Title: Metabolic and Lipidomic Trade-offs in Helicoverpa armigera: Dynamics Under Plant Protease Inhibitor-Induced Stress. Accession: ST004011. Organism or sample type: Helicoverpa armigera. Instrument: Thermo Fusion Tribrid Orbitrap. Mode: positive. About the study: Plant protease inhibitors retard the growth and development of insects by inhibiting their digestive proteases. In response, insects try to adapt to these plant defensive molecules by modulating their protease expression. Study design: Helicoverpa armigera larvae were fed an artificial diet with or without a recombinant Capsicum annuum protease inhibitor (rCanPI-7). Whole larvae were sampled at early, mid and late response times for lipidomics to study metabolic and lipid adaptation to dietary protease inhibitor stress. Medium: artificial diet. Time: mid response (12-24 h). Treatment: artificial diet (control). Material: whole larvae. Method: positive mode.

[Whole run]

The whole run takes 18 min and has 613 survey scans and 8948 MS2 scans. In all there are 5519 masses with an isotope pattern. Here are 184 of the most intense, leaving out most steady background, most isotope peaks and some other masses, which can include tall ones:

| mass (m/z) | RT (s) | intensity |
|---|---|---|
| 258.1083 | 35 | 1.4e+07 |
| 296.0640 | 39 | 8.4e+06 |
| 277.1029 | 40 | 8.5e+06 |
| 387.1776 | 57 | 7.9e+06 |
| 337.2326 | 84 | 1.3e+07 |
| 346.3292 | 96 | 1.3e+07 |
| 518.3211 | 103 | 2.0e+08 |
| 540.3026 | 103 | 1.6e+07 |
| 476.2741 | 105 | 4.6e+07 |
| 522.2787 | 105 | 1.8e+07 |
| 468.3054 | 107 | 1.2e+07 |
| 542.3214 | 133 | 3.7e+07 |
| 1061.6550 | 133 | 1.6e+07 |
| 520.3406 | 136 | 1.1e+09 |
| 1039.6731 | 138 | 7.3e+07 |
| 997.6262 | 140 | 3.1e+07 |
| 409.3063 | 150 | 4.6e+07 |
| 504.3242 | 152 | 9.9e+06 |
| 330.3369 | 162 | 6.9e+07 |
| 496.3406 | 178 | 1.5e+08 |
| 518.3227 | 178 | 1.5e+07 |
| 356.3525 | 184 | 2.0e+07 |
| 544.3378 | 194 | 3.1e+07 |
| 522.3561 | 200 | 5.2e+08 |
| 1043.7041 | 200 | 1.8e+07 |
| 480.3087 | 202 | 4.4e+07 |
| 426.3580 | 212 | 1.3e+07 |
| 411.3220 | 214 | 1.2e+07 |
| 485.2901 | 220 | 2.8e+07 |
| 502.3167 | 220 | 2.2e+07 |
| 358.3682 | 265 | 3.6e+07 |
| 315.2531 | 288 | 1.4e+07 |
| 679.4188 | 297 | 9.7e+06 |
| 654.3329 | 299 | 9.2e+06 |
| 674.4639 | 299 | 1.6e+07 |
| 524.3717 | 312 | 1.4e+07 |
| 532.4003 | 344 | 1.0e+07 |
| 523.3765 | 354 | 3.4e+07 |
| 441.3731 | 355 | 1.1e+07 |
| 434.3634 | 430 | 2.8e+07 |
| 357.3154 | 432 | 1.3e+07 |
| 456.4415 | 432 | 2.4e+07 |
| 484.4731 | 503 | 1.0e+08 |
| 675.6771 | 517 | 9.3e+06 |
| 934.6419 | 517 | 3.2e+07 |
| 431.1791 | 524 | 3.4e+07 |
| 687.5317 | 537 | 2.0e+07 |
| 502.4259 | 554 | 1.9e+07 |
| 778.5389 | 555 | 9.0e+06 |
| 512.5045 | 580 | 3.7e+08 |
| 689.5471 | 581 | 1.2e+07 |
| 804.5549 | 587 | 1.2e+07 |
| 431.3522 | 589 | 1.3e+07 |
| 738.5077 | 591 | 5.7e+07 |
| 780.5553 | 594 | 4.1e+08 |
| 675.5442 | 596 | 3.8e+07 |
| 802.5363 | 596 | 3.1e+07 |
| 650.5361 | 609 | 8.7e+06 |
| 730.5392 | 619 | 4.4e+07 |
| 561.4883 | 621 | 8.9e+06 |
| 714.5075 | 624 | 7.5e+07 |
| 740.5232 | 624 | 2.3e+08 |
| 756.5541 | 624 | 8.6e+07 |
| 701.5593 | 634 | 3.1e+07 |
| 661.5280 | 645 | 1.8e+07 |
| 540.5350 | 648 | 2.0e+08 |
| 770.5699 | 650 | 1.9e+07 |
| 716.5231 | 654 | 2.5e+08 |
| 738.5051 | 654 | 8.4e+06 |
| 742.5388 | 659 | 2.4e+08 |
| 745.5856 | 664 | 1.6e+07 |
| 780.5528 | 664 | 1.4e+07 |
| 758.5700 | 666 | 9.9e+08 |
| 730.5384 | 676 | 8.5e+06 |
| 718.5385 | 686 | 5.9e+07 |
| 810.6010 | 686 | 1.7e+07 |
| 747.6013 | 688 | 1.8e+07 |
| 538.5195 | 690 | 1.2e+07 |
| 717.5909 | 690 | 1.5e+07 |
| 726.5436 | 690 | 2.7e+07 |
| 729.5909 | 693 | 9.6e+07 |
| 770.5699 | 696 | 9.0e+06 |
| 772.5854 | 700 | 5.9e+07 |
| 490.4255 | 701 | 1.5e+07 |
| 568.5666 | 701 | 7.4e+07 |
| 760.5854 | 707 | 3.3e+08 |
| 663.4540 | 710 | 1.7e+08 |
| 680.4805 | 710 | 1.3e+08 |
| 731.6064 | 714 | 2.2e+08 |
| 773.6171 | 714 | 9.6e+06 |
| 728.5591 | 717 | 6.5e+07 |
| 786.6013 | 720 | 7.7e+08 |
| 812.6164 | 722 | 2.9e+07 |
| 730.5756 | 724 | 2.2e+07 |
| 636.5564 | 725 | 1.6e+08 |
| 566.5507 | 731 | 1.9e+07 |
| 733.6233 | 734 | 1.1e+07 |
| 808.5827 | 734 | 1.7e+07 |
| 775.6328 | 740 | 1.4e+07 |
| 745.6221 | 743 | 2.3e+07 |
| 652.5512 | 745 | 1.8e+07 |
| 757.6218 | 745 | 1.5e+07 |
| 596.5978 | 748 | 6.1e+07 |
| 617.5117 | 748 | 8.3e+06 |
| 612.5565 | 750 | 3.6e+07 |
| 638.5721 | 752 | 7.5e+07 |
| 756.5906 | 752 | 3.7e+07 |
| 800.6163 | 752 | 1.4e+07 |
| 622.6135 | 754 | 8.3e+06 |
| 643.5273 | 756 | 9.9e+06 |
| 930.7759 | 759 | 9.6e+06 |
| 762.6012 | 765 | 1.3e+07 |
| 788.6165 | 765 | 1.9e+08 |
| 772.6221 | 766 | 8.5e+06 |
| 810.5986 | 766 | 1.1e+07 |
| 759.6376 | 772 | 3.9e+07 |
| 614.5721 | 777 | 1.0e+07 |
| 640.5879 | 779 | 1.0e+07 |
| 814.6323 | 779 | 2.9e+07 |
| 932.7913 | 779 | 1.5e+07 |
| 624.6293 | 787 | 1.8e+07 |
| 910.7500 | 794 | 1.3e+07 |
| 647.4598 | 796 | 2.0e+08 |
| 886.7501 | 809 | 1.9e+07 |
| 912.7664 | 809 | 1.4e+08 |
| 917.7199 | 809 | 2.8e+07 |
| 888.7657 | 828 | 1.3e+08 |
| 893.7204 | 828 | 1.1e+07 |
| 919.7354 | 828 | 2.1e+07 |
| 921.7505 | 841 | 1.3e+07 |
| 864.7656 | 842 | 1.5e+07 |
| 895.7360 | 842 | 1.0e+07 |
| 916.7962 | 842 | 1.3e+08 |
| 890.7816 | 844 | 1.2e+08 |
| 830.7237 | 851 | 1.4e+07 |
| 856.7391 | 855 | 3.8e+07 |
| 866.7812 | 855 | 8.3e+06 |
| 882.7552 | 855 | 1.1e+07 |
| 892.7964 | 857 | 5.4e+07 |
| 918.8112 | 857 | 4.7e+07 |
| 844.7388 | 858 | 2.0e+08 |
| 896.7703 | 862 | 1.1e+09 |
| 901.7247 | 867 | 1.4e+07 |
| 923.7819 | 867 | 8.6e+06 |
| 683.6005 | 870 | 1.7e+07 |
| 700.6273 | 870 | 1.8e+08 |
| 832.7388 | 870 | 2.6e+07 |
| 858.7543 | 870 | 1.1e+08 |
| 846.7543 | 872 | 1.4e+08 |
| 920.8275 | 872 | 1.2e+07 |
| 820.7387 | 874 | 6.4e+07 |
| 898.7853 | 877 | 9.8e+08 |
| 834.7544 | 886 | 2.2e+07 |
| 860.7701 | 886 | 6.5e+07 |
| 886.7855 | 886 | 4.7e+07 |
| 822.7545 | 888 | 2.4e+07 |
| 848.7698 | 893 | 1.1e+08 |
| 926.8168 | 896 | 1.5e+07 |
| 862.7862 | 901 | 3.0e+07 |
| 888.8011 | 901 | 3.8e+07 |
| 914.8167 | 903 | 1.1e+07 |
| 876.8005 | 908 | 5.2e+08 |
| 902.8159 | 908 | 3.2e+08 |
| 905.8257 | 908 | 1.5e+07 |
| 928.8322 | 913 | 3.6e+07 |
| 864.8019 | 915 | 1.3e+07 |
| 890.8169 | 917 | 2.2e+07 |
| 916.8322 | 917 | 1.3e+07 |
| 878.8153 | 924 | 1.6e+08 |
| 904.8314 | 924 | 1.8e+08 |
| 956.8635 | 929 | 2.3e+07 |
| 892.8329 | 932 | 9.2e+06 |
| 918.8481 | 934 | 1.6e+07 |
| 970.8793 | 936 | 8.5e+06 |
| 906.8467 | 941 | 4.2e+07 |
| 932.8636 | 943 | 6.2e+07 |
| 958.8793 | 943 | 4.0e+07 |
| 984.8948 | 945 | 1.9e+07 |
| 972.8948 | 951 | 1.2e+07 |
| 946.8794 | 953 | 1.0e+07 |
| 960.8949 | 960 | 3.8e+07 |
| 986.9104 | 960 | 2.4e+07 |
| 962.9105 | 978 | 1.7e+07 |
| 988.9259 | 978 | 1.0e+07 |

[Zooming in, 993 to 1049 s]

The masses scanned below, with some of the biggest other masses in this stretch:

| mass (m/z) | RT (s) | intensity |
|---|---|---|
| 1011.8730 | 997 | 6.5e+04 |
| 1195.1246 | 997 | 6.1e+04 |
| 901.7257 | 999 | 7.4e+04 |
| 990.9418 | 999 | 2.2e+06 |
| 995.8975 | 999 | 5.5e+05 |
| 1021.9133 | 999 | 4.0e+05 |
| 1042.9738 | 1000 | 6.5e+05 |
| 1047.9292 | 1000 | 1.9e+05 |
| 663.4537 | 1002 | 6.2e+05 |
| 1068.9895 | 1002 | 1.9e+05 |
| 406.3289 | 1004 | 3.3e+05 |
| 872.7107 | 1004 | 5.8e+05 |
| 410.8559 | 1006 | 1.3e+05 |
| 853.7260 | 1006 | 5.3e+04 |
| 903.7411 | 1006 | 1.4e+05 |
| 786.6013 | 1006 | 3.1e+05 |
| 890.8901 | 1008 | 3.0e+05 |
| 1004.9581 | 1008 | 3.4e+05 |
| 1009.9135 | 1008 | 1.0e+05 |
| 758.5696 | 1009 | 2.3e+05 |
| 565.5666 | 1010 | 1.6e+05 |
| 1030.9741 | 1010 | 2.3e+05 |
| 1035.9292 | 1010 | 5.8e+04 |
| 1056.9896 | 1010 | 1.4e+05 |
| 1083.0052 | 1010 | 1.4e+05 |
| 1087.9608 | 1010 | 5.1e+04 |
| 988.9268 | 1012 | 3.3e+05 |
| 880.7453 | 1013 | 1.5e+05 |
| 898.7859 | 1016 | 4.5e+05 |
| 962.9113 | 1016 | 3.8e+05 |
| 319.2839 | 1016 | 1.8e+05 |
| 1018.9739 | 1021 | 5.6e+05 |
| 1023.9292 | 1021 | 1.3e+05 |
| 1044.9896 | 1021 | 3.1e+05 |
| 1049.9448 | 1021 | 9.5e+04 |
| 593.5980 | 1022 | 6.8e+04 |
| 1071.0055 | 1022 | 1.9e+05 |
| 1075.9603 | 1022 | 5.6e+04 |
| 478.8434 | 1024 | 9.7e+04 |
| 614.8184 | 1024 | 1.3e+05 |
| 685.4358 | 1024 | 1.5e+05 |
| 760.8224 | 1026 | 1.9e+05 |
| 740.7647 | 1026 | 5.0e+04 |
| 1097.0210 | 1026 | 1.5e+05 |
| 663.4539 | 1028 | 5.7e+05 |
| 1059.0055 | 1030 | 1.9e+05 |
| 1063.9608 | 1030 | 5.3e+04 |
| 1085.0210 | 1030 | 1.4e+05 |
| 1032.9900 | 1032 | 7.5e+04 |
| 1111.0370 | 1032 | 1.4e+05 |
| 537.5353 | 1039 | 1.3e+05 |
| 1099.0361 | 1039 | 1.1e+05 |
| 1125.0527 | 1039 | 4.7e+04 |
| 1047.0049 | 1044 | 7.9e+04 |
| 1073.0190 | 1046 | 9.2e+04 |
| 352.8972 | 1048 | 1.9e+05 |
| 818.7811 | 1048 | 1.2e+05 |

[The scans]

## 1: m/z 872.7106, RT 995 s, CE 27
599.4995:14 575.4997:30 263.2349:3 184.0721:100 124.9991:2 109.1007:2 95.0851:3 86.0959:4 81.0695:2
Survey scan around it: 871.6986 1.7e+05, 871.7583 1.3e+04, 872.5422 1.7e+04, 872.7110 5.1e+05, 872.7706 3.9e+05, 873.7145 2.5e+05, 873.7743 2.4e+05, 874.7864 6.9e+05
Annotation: phosphatidylcholine; PC 42:1; C50H98NO8P; [M+H]+. Sum composition; the individual chains are not resolved.
Peak assignments: m/z 86.0959 C5H12N+ | m/z 184.0721 C5H15NO4P+ | m/z 575.4997 C37H67O4+

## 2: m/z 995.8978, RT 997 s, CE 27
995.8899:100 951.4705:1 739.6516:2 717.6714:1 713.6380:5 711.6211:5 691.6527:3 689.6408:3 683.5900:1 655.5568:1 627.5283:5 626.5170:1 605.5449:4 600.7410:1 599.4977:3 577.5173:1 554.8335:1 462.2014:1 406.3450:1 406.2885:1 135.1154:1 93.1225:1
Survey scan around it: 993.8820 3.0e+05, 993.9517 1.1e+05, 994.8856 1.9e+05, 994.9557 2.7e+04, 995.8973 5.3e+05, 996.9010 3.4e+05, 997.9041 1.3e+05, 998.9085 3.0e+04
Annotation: Best ion formula, uncertain: C63H120NaO6+.
Peak assignments: m/z 135.1154 C10H15+ | m/z 577.5173 C37H69O4+ | m/z 599.4977 C37H68NaO4+ | m/z 627.5283 C39H72NaO4+ | m/z 683.5900 C43H80NaO4+ | m/z 691.6527 C43H88NaO4+ | m/z 711.6211 C45H84NaO4+ | m/z 739.6516 C47H88NaO4+ | m/z 995.8899 precursor

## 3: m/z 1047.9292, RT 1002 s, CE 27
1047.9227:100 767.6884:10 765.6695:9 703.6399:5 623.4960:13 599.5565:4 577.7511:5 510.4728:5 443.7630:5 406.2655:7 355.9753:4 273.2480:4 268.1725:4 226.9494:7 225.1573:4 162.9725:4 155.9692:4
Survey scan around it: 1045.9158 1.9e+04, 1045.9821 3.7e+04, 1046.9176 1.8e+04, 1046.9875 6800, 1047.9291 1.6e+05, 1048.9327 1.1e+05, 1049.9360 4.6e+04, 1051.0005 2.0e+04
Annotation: Best ion formula, uncertain: C67H124NaO6+.
Peak assignments: m/z 599.5565 C37H75O5+ | m/z 623.4960 C39H68NaO4+ | m/z 767.6884 C51H91O4+ | m/z 1047.9227 precursor

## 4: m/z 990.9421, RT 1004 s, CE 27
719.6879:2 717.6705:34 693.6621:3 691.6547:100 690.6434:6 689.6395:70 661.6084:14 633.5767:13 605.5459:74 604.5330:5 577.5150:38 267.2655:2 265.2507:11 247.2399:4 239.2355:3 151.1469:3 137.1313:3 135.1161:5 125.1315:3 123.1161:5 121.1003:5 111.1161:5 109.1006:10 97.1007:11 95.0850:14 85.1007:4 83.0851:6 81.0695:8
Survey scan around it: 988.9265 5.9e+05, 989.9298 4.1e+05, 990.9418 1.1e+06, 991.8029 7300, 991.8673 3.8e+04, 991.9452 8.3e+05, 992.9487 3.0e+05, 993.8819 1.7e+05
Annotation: Appears at about the same time as scan 2, and the two masses fit one molecule, C63H120O6, as [M+Na]+ there and [M+NH4]+ here. [M+NH4]+ of TG 60:1, C63H120O6 (rule-based lipid annotation). Only the total of carbons and double bonds is known.
Peak assignments: m/z 81.0695 C6H9+ | m/z 83.0851 C6H11+ | m/z 85.1007 C6H13+ | m/z 95.0850 C7H11+ | m/z 97.1007 C7H13+ | m/z 109.1006 C8H13+ | m/z 111.1161 C8H15+ | m/z 121.1003 C9H13+ | m/z 123.1161 C9H15+ | m/z 135.1161 C10H15+ | m/z 265.2507 C18H33O+ | m/z 577.5150 C37H69O4+ | m/z 605.5459 C39H73O4+ | m/z 633.5767 C41H77O4+ | m/z 661.6084 C43H81O4+ | m/z 689.6395 C45H85O4+ | m/z 691.6547 C45H87O4+ | m/z 717.6705 C47H89O4+

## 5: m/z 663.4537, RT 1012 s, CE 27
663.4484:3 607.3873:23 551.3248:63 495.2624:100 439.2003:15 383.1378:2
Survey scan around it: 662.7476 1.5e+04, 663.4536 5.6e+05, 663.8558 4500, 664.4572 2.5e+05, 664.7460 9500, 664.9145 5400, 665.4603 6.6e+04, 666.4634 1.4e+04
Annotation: [M+H]+, C42H63O4P, CC(C)(C)c1ccc(OP(=O)(Oc2ccc(C(C)(C)C)cc2C(C)(C)C)Oc2ccc(C(C)(C)C)cc2C(C)(C)C)c(C(C)(C)C)c1, Tris(2,4-di-tert-butylphenyl)phosphate [level 2]. Class: Organic phosphoric acids and derivatives.
Peak assignments: m/z 383.1378 C22H24O4P+ | m/z 439.2003 C26H32O4P+ | m/z 495.2624 C30H40O4P+ | m/z 551.3248 C34H48O4P+ | m/z 607.3873 C38H56O4P+ (C4H8 lost) | m/z 663.4484 precursor

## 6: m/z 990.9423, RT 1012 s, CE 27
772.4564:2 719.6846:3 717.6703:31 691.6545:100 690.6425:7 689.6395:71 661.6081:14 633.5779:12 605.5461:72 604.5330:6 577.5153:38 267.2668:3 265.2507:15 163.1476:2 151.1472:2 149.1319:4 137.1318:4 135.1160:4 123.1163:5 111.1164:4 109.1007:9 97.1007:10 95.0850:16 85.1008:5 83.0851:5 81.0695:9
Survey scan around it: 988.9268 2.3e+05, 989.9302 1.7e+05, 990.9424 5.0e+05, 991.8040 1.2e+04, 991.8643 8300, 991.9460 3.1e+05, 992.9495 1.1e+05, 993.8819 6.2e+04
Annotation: This mass peaks at the same time as that of scan 2, and together they fit one molecule, C63H120O6, as [M+Na]+ there and [M+NH4]+ here. triacylglycerol; TG 60:1; C63H120O6; [M+NH4]+. Only the total of carbons and double bonds is known.
Peak assignments: m/z 81.0695 C6H9+ | m/z 83.0851 C6H11+ | m/z 85.1008 C6H13+ | m/z 95.0850 C7H11+ | m/z 97.1007 C7H13+ | m/z 109.1007 C8H13+ | m/z 123.1163 C9H15+ | m/z 135.1160 C10H15+ | m/z 265.2507 C18H33O+ | m/z 577.5153 C37H69O4+ | m/z 605.5461 C39H73O4+ | m/z 633.5779 C41H77O4+ | m/z 661.6081 C43H81O4+ | m/z 689.6395 C45H85O4+ | m/z 691.6545 C45H87O4+ | m/z 717.6703 C47H89O4+

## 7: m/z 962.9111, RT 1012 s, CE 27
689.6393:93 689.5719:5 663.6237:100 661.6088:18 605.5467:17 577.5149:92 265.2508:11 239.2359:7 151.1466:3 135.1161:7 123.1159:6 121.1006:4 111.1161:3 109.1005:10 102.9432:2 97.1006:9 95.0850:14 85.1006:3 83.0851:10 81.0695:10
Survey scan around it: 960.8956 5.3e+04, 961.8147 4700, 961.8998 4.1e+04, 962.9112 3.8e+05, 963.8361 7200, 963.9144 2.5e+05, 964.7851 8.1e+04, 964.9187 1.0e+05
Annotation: [M+NH4]+ of TG 58:1, C61H116O6 (rule-based lipid annotation).
Peak assignments: m/z 81.0695 C6H9+ | m/z 83.0851 C6H11+ | m/z 95.0850 C7H11+ | m/z 97.1006 C7H13+ | m/z 109.1005 C8H13+ | m/z 121.1006 C9H13+ | m/z 123.1159 C9H15+ | m/z 135.1161 C10H15+ | m/z 239.2359 C16H31O+ | m/z 265.2508 C18H33O+ | m/z 577.5149 C37H69O4+ | m/z 605.5467 C39H73O4+ | m/z 661.6088 C43H81O4+ | m/z 663.6237 C43H83O4+ | m/z 689.6393 C45H85O4+

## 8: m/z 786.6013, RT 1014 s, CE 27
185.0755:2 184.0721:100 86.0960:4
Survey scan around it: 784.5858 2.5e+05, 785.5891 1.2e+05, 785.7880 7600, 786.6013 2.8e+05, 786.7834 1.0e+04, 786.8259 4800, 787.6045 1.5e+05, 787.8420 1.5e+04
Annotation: [M+H]+ of PC 36:2, C44H84NO8P (rule-based lipid annotation). Only the total of carbons and double bonds is known.
Peak assignments: m/z 184.0721 C5H15NO4P+

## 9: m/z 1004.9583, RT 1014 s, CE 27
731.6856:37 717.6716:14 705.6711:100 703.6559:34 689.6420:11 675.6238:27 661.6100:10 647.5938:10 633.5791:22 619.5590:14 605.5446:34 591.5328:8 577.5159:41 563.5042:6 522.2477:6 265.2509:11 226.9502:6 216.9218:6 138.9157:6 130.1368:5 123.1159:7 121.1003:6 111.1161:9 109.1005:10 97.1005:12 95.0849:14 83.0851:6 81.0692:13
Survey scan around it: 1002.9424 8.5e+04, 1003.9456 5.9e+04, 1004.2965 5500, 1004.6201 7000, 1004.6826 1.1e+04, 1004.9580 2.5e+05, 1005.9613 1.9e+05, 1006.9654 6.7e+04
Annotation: [M+NH4]+ of TG 61:1, C64H122O6 (rule-based lipid annotation).
Peak assignments: m/z 81.0692 C6H9+ | m/z 83.0851 C6H11+ | m/z 95.0849 C7H11+ | m/z 97.1005 C7H13+ | m/z 109.1005 C8H13+ | m/z 111.1161 C8H15+ | m/z 121.1003 C9H13+ | m/z 123.1159 C9H15+ | m/z 265.2509 C18H33O+ | m/z 577.5159 C37H69O4+ | m/z 591.5328 C38H71O4+ | m/z 633.5791 C41H77O4+ | m/z 647.5938 C42H79O4+ | m/z 661.6100 C43H81O4+ | m/z 675.6238 C44H83O4+ | m/z 689.6420 C45H85O4+ | m/z 703.6559 C46H87O4+ | m/z 705.6711 C46H89O4+ | m/z 717.6716 C47H89O4+ | m/z 731.6856 C48H91O4+

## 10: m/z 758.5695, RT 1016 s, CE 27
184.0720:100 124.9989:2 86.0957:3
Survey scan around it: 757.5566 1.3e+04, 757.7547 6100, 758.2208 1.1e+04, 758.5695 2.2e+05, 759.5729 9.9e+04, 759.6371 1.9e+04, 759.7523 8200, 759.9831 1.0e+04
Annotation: Lipid: PC 34:2 (C42H80NO8P, [M+H]+). Only the total of carbons and double bonds is known.
Peak assignments: m/z 184.0720 C5H15NO4P+

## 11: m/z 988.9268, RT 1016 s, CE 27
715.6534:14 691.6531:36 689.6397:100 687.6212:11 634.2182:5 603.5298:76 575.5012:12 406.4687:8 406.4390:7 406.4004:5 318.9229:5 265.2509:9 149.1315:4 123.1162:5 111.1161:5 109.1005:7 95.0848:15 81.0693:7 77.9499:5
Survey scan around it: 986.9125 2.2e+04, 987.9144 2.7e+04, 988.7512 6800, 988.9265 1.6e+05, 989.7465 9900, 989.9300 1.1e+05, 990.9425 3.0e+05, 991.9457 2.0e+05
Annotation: [M+NH4]+ of TG 60:2, C63H118O6 (rule-based lipid annotation).
Peak assignments: m/z 81.0693 C6H9+ | m/z 95.0848 C7H11+ | m/z 109.1005 C8H13+ | m/z 111.1161 C8H15+ | m/z 123.1162 C9H15+ | m/z 149.1315 C11H17+ | m/z 265.2509 C18H33O+ | m/z 406.4390 C28H56N+ | m/z 575.5012 C37H67O4+ | m/z 603.5298 C39H71O4+ | m/z 689.6397 C45H85O4+ | m/z 715.6534 C47H87O4+

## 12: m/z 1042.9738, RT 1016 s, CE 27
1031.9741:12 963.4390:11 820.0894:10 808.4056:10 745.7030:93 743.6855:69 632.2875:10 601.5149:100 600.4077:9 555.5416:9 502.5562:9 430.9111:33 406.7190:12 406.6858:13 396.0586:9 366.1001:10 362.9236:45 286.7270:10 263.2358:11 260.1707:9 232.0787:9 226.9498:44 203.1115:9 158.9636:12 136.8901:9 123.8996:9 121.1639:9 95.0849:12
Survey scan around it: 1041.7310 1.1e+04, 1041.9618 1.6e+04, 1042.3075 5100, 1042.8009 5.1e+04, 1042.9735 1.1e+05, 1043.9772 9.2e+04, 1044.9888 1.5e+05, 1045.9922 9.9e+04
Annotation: Best ion formula, uncertain: C67H128NO6+.
Peak assignments: m/z 95.0849 C7H11+ | m/z 263.2358 C18H31O+ | m/z 601.5149 C39H69O4+ | m/z 743.6855 C49H91O4+ | m/z 745.7030 C49H93O4+

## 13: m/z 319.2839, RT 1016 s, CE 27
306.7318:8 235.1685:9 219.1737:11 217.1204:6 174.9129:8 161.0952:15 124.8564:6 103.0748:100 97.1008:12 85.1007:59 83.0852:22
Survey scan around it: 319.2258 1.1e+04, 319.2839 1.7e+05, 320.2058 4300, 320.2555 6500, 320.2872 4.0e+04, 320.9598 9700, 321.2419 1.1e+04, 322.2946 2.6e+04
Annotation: Ion C18H39O4+, likely [M+H]+ of C18H38O4; structure open. Likely class: Organooxygen compounds.
Possible structures for C18H38O4 [M+H]+ (probability): 1-[2-[2-(2-methoxyethoxy)ethoxy]ethoxy]undecane, CCCCCCCCCCCOCCOCCOCCOC (0.11) | something else (0.89)
Peak assignments: m/z 83.0852 C6H11+ | m/z 85.1007 C6H13+ | m/z 97.1008 C7H13+ | m/z 103.0748 C5H11O2+

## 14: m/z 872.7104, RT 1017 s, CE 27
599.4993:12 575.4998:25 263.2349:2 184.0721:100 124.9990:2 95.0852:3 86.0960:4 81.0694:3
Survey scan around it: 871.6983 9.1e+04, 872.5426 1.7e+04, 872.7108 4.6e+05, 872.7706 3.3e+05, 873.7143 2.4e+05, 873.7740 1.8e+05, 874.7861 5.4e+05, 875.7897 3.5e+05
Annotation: Level 3: PC 42:1 | C50H98NO8P | [M+H]+. Sum composition; the individual chains are not resolved.
Peak assignments: m/z 184.0721 C5H15NO4P+ | m/z 575.4998 C37H67O4+

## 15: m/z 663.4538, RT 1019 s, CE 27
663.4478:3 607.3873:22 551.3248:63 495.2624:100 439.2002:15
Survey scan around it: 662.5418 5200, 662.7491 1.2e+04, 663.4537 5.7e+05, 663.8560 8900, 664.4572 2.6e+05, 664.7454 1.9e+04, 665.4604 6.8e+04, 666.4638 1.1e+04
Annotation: Level 2: Tris(2,4-di-tert-butylphenyl)phosphate | C42H63O4P | [M+H]+ | CC(C)(C)c1ccc(OP(=O)(Oc2ccc(C(C)(C)C)cc2C(C)(C)C)Oc2ccc(C(C)(C)C)cc2C(C)(C)C)c(C(C)(C)C)c1. Belongs to Organic phosphoric acids and derivatives.
Peak assignments: m/z 439.2002 C26H32O4P+ | m/z 495.2624 C30H40O4P+ | m/z 551.3248 C34H48O4P+ | m/z 607.3873 C38H56O4P+ (C4H8 lost) | m/z 663.4478 precursor

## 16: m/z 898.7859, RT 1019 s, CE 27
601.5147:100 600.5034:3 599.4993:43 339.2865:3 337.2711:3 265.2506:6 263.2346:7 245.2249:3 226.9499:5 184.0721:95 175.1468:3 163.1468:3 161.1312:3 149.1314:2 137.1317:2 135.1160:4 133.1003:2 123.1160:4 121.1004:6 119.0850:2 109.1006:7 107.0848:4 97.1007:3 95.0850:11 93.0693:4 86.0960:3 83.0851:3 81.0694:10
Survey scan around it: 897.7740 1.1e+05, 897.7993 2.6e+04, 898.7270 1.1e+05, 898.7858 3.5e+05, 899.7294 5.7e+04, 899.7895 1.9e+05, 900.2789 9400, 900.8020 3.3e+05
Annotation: [M+NH4]+ of TG 54:5, C57H100O6 (rule-based lipid annotation).
Peak assignments: m/z 81.0694 C6H9+ | m/z 93.0693 C7H9+ | m/z 95.0850 C7H11+ | m/z 109.1006 C8H13+ | m/z 121.1004 C9H13+ | m/z 135.1160 C10H15+ | m/z 263.2346 C18H31O+ | m/z 265.2506 C18H33O+ | m/z 599.4993 C39H67O4+ | m/z 601.5147 C39H69O4+

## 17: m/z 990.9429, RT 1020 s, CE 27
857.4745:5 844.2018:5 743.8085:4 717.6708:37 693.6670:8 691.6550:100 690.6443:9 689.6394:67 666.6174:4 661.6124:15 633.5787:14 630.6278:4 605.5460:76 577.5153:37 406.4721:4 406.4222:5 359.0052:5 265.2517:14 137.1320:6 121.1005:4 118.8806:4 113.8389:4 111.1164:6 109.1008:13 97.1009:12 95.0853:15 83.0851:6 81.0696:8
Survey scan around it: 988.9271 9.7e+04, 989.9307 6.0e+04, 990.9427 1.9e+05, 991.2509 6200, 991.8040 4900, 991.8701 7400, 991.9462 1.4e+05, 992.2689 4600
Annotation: This mass peaks at the same time as that of scan 2, and together they fit one molecule, C63H120O6, as [M+Na]+ there and [M+NH4]+ here. Level 3: TG 60:1 | C63H120O6 | [M+NH4]+.
Peak assignments: m/z 81.0696 C6H9+ | m/z 83.0851 C6H11+ | m/z 95.0853 C7H11+ | m/z 97.1009 C7H13+ | m/z 109.1008 C8H13+ | m/z 111.1164 C8H15+ | m/z 121.1005 C9H13+ | m/z 137.1320 C10H17+ | m/z 265.2517 C18H33O+ | m/z 577.5153 C37H69O4+ | m/z 605.5460 C39H73O4+ | m/z 633.5787 C41H77O4+ | m/z 689.6394 C45H85O4+ | m/z 691.6550 C45H87O4+ | m/z 717.6708 C47H89O4+

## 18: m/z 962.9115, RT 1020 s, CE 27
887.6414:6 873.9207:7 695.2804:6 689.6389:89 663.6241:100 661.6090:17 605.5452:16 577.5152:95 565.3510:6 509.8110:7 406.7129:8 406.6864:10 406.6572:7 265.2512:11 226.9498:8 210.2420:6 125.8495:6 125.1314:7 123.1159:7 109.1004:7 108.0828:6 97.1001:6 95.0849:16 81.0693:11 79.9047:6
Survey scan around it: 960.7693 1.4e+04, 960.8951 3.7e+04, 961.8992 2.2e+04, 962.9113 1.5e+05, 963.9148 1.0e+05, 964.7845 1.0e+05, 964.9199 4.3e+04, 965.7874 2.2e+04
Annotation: Lipid: TG 58:1 (C61H116O6, [M+NH4]+). Only the total of carbons and double bonds is known.
Peak assignments: m/z 81.0693 C6H9+ | m/z 95.0849 C7H11+ | m/z 97.1001 C7H13+ | m/z 109.1004 C8H13+ | m/z 123.1159 C9H15+ | m/z 125.1314 C9H17+ | m/z 265.2512 C18H33O+ | m/z 577.5152 C37H69O4+ | m/z 605.5452 C39H73O4+ | m/z 661.6090 C43H81O4+ | m/z 663.6241 C43H83O4+ | m/z 689.6389 C45H85O4+

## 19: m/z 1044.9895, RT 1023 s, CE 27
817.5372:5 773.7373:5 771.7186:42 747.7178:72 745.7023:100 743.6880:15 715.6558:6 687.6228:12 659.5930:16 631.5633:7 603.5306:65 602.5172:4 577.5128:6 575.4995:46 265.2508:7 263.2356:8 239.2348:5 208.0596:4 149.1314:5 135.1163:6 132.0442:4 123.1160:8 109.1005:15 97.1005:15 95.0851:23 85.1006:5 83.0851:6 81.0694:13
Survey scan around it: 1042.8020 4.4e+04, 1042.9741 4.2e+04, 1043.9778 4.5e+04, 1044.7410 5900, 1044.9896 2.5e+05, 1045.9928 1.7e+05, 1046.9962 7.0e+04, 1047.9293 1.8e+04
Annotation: Best ion formula, uncertain: C67H130NO6+.
Peak assignments: m/z 81.0694 C6H9+ | m/z 83.0851 C6H11+ | m/z 85.1006 C6H13+ | m/z 95.0851 C7H11+ | m/z 97.1005 C7H13+ | m/z 109.1005 C8H13+ | m/z 123.1160 C9H15+ | m/z 135.1163 C10H15+ | m/z 149.1314 C11H17+ | m/z 208.0596 C10H10NO4+ | m/z 239.2348 C16H31O+ | m/z 263.2356 C18H31O+ | m/z 265.2508 C18H33O+ | m/z 575.4995 C37H67O4+ | m/z 603.5306 C39H71O4+ | m/z 631.5633 C41H75O4+ | m/z 659.5930 C43H79O4+ | m/z 687.6228 C45H83O4+ | m/z 715.6558 C47H87O4+ | m/z 743.6880 C49H91O4+ | m/z 745.7023 C49H93O4+ | m/z 747.7178 C49H95O4+ | m/z 771.7186 C51H95O4+

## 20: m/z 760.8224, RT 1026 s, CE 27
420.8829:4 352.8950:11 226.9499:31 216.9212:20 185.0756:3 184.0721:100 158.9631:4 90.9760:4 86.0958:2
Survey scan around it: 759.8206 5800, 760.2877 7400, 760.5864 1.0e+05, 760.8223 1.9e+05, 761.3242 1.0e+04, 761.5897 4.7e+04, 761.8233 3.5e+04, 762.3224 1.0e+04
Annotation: Likely salt cluster ion: C10H10O20ClNa12+.

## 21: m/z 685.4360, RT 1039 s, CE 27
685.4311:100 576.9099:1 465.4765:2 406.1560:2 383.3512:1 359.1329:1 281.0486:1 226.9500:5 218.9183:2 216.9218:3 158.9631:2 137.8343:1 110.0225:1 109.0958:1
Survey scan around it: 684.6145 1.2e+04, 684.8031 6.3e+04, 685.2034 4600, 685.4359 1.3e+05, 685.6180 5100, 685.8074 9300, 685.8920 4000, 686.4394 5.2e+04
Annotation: Composition C42H63NaO4P+; not identified further. This ion alone may not settle the call.

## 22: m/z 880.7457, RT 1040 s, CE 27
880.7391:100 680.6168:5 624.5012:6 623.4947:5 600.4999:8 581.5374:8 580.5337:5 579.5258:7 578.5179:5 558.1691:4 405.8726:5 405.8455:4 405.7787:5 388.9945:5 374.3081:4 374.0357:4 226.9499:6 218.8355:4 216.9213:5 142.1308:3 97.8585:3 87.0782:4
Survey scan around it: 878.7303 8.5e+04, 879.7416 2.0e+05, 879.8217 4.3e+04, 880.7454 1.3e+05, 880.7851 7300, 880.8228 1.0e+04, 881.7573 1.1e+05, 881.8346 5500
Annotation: Best ion formula, uncertain: C55H100NaO6+. The selected precursor is its M+1 isotope peak.

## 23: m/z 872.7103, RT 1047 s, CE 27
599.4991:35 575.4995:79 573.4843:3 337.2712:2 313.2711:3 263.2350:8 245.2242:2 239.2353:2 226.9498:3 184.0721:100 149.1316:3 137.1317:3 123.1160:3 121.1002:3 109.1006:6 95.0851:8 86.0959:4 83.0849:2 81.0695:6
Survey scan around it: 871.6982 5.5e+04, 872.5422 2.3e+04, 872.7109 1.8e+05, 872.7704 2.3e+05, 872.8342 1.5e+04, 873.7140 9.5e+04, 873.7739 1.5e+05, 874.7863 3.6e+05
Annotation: Ion C50H99NO8P+, likely [M+H]+ of C50H98NO8P; structure open. The spectrum may be mixed.
Peak assignments: m/z 81.0695 C6H9+ | m/z 95.0851 C7H11+ | m/z 109.1006 C8H13+ | m/z 184.0721 C5H15NO4P+ | m/z 263.2350 C18H31O+ | m/z 575.4995 C37H67O4+

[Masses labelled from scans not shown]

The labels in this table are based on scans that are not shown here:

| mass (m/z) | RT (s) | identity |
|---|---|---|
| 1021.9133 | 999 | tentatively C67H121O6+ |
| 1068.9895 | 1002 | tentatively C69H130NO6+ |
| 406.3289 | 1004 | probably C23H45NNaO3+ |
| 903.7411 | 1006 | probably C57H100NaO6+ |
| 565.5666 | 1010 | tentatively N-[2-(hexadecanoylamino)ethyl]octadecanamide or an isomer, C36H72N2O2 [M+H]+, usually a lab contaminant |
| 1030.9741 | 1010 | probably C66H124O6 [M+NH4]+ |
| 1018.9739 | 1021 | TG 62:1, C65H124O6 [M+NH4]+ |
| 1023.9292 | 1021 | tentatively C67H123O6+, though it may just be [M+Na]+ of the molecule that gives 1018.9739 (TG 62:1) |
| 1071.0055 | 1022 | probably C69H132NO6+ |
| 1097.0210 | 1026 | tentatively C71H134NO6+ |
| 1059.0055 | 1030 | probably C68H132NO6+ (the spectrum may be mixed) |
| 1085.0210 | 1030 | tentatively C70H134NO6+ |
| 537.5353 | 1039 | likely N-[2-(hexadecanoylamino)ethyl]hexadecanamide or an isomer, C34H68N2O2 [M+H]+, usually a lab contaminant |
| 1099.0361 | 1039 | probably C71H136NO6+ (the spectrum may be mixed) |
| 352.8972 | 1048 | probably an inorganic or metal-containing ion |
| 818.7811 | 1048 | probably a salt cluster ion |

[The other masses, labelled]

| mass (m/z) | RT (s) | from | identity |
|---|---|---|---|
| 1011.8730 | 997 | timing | probably [M+K]+ of the molecule that gives 990.9418 (TG 60:1) |
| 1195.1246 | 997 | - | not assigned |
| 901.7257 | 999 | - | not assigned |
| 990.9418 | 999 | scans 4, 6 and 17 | TG 60:1, C63H120O6 [M+NH4]+ |
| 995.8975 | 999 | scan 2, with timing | probably [M+Na]+ of the molecule that gives 990.9418 (TG 60:1) |
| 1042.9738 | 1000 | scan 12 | tentatively C67H128NO6+ |
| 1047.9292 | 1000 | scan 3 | tentatively C67H124NaO6+ |
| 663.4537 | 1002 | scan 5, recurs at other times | putatively Tris(2,4-di-tert-butylphenyl)phosphate, C42H63O4P [M+H]+, usually a lab contaminant (perhaps background, or a peak's tail) |
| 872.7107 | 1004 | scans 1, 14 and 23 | PC 42:1, C50H98NO8P [M+H]+ |
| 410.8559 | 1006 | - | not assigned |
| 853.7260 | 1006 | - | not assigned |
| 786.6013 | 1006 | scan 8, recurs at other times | PC 36:2, C44H84NO8P [M+H]+ (perhaps background, or a peak's tail) |
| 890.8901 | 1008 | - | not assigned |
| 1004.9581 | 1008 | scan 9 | TG 61:1, C64H122O6 [M+NH4]+ |
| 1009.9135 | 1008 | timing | probably [M+Na]+ of the molecule that gives 1004.9581 (TG 61:1) |
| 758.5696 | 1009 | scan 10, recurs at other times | PC 34:2, C42H80NO8P [M+H]+ (perhaps background, or a peak's tail) |
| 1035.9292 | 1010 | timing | probably [M+Na]+ of the molecule that gives 1030.9741 (C66H124O6) |
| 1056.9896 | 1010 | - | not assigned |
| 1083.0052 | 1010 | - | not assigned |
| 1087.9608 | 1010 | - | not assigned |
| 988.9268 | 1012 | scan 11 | TG 60:2, C63H118O6 [M+NH4]+ |
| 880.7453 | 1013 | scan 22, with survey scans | probably an isotope peak of 879.7417 |
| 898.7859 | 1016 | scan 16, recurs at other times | TG 54:5, C57H100O6 [M+NH4]+ (perhaps background, or a peak's tail) |
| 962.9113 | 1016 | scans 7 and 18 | TG 58:1, C61H116O6 [M+NH4]+ |
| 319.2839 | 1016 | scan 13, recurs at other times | probably C18H38O4 [M+H]+ (perhaps background, or a peak's tail) |
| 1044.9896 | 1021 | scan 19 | tentatively C67H130NO6+ |
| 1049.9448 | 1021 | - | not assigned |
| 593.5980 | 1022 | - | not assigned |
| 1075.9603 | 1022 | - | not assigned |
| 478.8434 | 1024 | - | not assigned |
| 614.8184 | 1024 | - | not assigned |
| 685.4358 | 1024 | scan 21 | probably C42H63NaO4P+ |
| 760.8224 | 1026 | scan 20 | probably a salt cluster ion |
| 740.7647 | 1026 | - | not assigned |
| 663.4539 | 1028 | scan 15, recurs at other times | putatively Tris(2,4-di-tert-butylphenyl)phosphate, C42H63O4P [M+H]+, usually a lab contaminant (perhaps background, or a peak's tail) |
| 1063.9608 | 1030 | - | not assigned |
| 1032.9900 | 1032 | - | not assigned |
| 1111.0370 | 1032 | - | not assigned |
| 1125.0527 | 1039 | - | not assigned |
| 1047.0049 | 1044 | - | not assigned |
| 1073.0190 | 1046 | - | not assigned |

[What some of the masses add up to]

- At 999 s, 3 masses probably come from one molecule, TG 60:1 (C63H120O6): 990.9418 [M+NH4]+, 995.8975 [M+Na]+ and 1011.8730 [M+K]+.
- At 1008 s, 2 masses probably come from one molecule, TG 61:1 (C64H122O6): 1004.9581 [M+NH4]+ and 1009.9135 [M+Na]+.
- At 1010 s, 2 masses probably come from one molecule, C66H124O6: 1030.9741 [M+NH4]+ and 1035.9292 [M+Na]+.